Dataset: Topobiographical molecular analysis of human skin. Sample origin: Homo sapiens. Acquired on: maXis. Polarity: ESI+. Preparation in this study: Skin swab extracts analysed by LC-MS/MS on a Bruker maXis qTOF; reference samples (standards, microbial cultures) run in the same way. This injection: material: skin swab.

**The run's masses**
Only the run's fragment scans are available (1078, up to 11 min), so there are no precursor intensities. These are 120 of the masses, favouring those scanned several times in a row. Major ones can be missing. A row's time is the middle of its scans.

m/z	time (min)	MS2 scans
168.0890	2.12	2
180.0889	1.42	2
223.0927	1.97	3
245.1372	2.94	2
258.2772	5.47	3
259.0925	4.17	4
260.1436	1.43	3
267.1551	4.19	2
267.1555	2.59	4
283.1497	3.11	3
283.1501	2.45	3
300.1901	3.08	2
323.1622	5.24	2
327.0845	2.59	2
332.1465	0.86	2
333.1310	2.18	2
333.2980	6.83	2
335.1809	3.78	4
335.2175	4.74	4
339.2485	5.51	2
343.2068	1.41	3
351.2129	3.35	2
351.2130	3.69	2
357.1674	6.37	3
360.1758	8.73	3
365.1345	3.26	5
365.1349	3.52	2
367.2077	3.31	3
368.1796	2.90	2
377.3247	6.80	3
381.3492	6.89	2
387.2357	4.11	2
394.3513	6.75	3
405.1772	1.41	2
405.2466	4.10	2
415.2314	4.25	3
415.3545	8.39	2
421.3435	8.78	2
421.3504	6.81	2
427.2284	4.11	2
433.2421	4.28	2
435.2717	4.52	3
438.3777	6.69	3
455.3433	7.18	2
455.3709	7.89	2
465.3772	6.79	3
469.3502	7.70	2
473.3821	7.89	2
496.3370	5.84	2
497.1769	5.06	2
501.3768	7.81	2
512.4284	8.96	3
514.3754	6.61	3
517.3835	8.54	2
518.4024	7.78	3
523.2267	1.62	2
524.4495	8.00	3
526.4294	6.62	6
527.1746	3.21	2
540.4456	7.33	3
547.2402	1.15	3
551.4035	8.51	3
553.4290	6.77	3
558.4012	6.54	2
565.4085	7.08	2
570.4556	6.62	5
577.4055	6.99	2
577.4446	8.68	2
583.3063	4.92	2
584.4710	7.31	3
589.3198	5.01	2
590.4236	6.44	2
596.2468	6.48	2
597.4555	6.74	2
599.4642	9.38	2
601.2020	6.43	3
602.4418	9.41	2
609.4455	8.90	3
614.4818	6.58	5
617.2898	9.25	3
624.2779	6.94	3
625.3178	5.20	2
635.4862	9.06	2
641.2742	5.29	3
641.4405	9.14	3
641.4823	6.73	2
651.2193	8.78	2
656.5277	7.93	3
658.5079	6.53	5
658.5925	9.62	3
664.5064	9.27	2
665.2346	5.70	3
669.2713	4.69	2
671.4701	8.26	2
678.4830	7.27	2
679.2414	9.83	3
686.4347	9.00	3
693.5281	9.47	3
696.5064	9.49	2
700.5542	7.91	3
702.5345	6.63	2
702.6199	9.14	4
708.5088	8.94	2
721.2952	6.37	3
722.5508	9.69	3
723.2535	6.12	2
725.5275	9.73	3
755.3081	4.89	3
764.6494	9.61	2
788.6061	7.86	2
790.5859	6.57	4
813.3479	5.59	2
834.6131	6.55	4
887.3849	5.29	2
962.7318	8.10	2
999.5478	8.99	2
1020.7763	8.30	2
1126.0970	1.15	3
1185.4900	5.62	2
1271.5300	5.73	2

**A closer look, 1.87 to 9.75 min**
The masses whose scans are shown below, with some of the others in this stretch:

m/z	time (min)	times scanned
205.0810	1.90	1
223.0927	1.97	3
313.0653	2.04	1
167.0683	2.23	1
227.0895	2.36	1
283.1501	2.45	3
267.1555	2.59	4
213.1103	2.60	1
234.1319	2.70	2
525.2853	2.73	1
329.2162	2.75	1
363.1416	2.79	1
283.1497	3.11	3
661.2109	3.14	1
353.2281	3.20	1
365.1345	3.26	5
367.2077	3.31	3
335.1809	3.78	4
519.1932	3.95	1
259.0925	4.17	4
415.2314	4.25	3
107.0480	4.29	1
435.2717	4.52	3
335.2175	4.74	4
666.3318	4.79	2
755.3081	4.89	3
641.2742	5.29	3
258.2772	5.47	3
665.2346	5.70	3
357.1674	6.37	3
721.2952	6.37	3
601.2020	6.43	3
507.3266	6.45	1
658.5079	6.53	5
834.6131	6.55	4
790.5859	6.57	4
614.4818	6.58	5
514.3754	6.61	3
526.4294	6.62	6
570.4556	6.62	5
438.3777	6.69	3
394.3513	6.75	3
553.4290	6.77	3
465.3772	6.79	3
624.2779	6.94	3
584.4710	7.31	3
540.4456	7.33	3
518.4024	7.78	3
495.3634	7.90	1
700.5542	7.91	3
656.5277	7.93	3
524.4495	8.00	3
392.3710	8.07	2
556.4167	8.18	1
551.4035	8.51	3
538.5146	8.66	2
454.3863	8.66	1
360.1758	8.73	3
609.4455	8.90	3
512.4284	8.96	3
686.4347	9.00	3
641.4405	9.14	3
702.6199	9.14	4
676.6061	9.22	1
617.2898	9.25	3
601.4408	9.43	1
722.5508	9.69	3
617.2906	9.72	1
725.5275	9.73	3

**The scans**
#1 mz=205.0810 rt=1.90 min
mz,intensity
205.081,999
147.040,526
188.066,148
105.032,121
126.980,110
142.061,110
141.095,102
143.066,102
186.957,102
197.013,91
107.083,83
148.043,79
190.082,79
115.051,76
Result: Ion formula probably C10H14NaO3+. This ion alone may not settle the call.

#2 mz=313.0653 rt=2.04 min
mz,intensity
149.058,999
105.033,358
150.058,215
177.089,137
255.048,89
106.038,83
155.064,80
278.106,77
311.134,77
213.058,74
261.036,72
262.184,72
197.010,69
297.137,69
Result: Ion formula probably C15H14NaO6+. This ion alone may not settle the call. Estimated probability 0.70.
Fragment ions:
m/z 105.033 C7H5O+
m/z 149.058 C9H9O2+

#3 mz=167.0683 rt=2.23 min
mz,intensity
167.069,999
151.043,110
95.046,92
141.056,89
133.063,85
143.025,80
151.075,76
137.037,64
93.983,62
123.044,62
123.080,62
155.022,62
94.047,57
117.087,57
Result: Ion formula probably C9H11O3+. A better scan would help confirm this.

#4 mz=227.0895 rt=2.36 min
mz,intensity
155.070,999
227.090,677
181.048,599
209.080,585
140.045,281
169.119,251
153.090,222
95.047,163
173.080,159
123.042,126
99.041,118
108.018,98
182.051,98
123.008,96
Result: Ion formula probably C11H15O5+. Estimated probability 0.58.
Fragment ions:
m/z 95.047 C6H7O+
m/z 123.042 C7H7O2+
m/z 153.090 C9H13O2+
m/z 155.070 C8H11O3+
m/z 173.080 C8H13O4+
m/z 181.048 C9H9O4+
m/z 209.080 C11H13O4+
m/z 227.090 precursor
Chance of each structure for C11H14O5 [M+H]+:
COc1cc(C(=O)CCO)cc(OC)c1O, p=22%
3-hydroxy-1-(2-hydroxy-4,5-dimethoxyphenyl)propan-1-one, COc1cc(O)c(C(=O)CCO)cc1OC, p=4%
something else, p=74%

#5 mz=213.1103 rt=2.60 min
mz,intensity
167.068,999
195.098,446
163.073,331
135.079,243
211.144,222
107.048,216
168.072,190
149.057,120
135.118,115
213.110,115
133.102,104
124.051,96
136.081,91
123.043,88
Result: Ion formula probably C11H17O4+. Estimated probability 0.58.
Fragment ions:
m/z 107.048 C7H7O+
m/z 123.043 C7H7O2+
m/z 133.102 C10H13+
m/z 135.079 C9H11O+
m/z 135.118 C10H15+
m/z 163.073 C10H11O2+
m/z 167.068 C9H11O3+
m/z 195.098 C11H15O3+
m/z 213.110 precursor
Chance of each structure for C11H16O4 [M+H]+:
4-(3-hydroxypropyl)-2,6-dimethoxyphenol, COc1cc(CCCO)cc(OC)c1O, p=38%
something else, p=62%

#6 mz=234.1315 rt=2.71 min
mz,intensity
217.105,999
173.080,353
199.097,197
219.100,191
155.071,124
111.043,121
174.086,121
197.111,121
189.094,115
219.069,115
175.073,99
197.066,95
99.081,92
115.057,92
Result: Ion formula probably C10H20NO5+. Estimated probability 0.60.
Fragment ions:
m/z 99.081 C6H11O+
m/z 111.043 C6H7O2+
m/z 155.071 C8H11O3+
m/z 173.080 C8H13O4+
m/z 199.097 C10H15O4+
m/z 217.105 C10H17O5+

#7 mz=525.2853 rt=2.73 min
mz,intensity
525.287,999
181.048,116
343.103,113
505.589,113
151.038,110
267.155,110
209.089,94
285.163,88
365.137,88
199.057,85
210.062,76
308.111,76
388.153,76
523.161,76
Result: Ion formula probably C22H46NaO12+. This ion alone may not settle the call.

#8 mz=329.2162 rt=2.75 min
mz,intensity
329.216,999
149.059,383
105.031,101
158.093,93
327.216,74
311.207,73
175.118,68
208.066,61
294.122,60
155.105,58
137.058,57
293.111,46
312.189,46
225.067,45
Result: Ion formula probably C15H29N4O4+. The call may need more than this one scan. Estimated probability 0.62.
Fragment ions:
m/z 149.059 C9H9O2+
m/z 155.105 C9H15O2+
m/z 175.118 C6H15N4O2+
m/z 311.207 C15H27N4O3+
m/z 312.189 C15H26N3O4+
m/z 329.216 precursor

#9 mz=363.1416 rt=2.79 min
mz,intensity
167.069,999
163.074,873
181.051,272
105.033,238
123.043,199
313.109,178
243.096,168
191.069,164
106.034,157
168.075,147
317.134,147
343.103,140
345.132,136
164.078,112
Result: Ion formula probably C19H23O7+. Estimated probability 0.52.
Fragment ions:
m/z 105.033 C7H5O+
m/z 123.043 C7H7O2+
m/z 163.074 C10H11O2+
m/z 167.069 C9H11O3+
m/z 181.051 C9H9O4+
m/z 191.069 C11H11O3+
m/z 317.134 C18H21O5+
m/z 345.132 C19H21O6+

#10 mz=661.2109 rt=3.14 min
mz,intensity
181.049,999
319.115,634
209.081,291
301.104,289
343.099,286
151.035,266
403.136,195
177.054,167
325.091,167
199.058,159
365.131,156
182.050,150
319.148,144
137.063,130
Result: Ion formula probably C32H37O15+. Estimated probability 0.61.
Fragment ions:
m/z 177.054 C10H9O3+
m/z 181.049 C9H9O4+
m/z 199.058 C9H11O5+
m/z 209.081 C11H13O4+
m/z 301.104 C17H17O5+
m/z 319.115 C17H19O6+
m/z 319.148 C25H19+
m/z 325.091 C15H17O8+
m/z 343.099 C15H19O9+
m/z 365.131 C11H25O13+
m/z 403.136 C21H23O8+

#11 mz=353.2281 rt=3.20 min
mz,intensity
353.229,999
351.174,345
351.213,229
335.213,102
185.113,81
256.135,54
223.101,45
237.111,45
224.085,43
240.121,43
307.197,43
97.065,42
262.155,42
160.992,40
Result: Ion formula probably C20H33O5+. A better scan would help confirm this.

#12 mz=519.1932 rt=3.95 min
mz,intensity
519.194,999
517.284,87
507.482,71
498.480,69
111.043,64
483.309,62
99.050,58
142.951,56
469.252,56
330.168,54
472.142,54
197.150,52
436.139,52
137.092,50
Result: Ion C23H32N2NaO10+, likely [M+Na]+ of C23H32N2O10; structure open. This ion alone may not settle the call. Estimated probability 0.74.
Fragment ions:
m/z 197.150 C10H22NaO2+
m/z 519.194 precursor

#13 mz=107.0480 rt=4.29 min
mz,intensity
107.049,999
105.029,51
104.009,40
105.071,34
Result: Ion formula probably C7H7O+. May be an in-source fragment.

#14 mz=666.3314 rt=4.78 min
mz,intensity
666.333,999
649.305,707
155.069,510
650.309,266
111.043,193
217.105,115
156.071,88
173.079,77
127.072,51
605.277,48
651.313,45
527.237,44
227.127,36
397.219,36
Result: Ion C30H52NO15+, likely [M+NH4]+ of C30H48O15; structure open. Estimated probability 0.89. Class: Carboxylic acids and derivatives. A better scan would help confirm this.
Fragment ions:
m/z 111.043 C6H7O2+
m/z 155.069 C8H11O3+
m/z 173.079 C8H13O4+
m/z 217.105 C10H17O5+
m/z 227.127 C12H19O4+
m/z 397.219 C21H33O7+
m/z 605.277 C28H45O14+
m/z 649.305 C30H49O15+
m/z 666.333 precursor
Chance of each structure for C30H48O15 [M+NH4]+:
O=C1CCCCC(=O)OCCOCCOC(=O)CCCCC(=O)OCCOCCOC(=O)CCCCC(=O)OCCOCCO1 (in silico), p=17%
something else, p=83%

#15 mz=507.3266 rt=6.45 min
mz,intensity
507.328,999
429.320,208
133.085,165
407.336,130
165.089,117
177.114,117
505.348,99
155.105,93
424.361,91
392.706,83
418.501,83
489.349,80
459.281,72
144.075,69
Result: Ion formula probably C27H48NaO7+. This ion alone may not settle the call.

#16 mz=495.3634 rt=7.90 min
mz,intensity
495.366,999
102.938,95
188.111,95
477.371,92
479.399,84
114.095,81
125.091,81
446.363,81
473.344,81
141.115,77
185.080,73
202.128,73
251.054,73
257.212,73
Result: Ion formula C27H52NaO6+; adduct and structure open. This ion alone may not settle the call.

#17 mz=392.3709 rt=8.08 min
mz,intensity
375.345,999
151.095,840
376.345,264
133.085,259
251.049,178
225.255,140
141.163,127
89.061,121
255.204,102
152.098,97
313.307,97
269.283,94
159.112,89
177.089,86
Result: Ion formula probably C22H50NO4+. A better scan would help confirm this. Estimated probability 0.71.
Fragment ions:
m/z 141.163 C10H21+
m/z 151.095 C6H15O4+
m/z 313.307 C20H41O2+
m/z 375.345 C22H47O4+
Chance of each structure for C22H46O4 [M+NH4]+:
2-[2-(2-hexadecoxyethoxy)ethoxy]ethanol, CCCCCCCCCCCCCCCCOCCOCCOCCO, p=24%
something else, p=76%

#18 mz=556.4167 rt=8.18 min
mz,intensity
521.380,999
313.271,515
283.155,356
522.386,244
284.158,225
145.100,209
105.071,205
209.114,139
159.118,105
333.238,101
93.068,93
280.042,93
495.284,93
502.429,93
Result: Ion formula probably C31H58NO7+. A better scan would help confirm this. Estimated probability 0.80.
Fragment ions:
m/z 93.068 C7H9+
m/z 105.071 C8H9+
m/z 145.100 C11H13+
m/z 209.114 C12H17O3+
m/z 313.271 C19H37O3+
m/z 521.380 C31H53O6+

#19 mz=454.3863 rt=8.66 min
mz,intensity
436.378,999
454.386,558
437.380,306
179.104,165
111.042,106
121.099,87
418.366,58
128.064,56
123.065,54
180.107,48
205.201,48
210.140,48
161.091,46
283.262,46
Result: Ion formula probably C27H52NO4+. A better scan would help confirm this. Estimated probability 0.69.
Fragment ions:
m/z 111.042 C6H7O2+
m/z 121.099 C9H13+
m/z 123.065 C4H11O4+
m/z 179.104 C11H15O2+
m/z 283.262 C18H35O2+
m/z 418.366 C27H48NO2+
m/z 436.378 C27H50NO3+
m/z 454.386 precursor

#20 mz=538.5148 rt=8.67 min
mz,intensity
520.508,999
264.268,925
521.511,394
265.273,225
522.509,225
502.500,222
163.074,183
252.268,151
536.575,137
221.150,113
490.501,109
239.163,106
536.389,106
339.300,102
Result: Probably Cer 34:1;O2, C34H67NO3, as [M+H]+. Estimated probability 0.75.
Fragment ions:
m/z 239.163 C14H23O3+
m/z 252.268 C17H34N+
m/z 264.268 C18H34N+
m/z 490.501 C33H64NO+
m/z 502.500 C34H64NO+
m/z 520.508 C34H66NO2+

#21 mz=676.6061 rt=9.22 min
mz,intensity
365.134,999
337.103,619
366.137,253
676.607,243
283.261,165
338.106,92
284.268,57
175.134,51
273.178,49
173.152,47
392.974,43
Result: Reads as inorganic or metal-containing ion. A better scan would help confirm this. Estimated probability 0.68.

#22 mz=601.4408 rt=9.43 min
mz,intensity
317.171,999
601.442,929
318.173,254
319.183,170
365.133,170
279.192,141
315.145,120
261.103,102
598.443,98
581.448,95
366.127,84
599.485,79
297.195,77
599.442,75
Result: Ion C35H62NaO6+, likely [M+Na]+ of C35H62O6; structure open. This ion alone may not settle the call. Estimated probability 0.72.
Fragment ions:
m/z 319.183 C17H28NaO4+
m/z 601.442 precursor

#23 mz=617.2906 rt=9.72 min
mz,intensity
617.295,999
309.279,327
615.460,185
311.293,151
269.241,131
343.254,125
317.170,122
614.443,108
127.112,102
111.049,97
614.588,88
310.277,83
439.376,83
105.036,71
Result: Ion formula probably C31H46NaO11+. This ion alone may not settle the call.

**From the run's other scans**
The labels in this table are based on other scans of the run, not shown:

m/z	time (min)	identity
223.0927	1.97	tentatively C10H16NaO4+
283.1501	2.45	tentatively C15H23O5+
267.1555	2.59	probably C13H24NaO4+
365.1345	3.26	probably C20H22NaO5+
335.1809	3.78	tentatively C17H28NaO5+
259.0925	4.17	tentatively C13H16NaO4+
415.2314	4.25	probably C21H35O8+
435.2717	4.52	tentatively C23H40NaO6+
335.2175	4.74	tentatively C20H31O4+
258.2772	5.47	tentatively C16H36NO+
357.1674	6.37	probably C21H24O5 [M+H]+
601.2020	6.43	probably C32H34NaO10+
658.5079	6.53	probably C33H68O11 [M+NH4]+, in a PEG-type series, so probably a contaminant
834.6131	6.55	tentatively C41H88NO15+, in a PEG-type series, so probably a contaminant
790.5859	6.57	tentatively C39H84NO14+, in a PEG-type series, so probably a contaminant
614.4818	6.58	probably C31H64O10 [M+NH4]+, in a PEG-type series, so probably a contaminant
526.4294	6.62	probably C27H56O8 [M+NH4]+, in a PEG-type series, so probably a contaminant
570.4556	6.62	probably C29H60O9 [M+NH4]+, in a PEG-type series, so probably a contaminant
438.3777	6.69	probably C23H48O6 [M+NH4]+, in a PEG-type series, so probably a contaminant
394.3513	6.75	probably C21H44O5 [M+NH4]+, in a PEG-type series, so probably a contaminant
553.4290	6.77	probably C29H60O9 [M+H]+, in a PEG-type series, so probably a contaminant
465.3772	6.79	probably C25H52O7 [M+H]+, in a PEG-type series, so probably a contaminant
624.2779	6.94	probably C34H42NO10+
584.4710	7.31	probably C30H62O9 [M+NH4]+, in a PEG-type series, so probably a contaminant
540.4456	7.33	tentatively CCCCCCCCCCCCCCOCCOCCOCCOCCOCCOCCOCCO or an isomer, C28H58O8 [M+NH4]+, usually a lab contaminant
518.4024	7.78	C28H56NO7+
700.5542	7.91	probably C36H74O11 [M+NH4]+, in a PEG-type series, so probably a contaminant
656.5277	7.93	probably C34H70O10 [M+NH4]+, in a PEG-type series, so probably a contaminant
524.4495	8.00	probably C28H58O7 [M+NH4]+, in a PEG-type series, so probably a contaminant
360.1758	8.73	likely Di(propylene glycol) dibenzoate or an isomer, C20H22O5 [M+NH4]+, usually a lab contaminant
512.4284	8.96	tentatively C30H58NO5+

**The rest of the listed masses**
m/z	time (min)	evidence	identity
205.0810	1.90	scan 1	tentatively C10H14NaO3+
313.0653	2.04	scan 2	tentatively C15H14NaO6+
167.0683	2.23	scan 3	tentatively C9H11O3+
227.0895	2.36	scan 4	tentatively C11H15O5+
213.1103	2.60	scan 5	tentatively C11H17O4+
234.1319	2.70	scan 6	tentatively C10H20NO5+
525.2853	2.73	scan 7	tentatively C22H46NaO12+
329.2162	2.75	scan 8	tentatively C15H29N4O4+
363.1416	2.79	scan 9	tentatively C19H23O7+
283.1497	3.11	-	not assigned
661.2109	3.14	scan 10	tentatively C32H37O15+
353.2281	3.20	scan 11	tentatively C20H33O5+
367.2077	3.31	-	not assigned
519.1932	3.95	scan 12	probably C23H32N2O10 [M+Na]+
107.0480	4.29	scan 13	tentatively C7H7O+
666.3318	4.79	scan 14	probably C30H48O15 [M+NH4]+
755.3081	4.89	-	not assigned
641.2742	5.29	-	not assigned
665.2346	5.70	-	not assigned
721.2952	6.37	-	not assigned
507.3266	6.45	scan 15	tentatively C27H48NaO7+
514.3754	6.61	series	probably an ethoxylated polymer, one of a series 44.026 Da apart in neutral mass
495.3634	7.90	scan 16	probably C27H52NaO6+
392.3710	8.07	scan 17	tentatively C22H50NO4+, in a PEG-type series, so probably a contaminant
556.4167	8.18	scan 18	tentatively C31H58NO7+
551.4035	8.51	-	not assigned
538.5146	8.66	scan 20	likely Cer 34:1;O2, C34H67NO3 [M+H]+
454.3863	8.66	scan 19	tentatively C27H52NO4+
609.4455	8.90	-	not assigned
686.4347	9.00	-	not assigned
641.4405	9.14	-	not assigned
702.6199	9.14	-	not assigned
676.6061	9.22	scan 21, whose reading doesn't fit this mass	not assigned
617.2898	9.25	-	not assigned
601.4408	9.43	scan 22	probably C35H62O6 [M+Na]+
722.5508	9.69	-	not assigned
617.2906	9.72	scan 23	tentatively C31H46NaO11+
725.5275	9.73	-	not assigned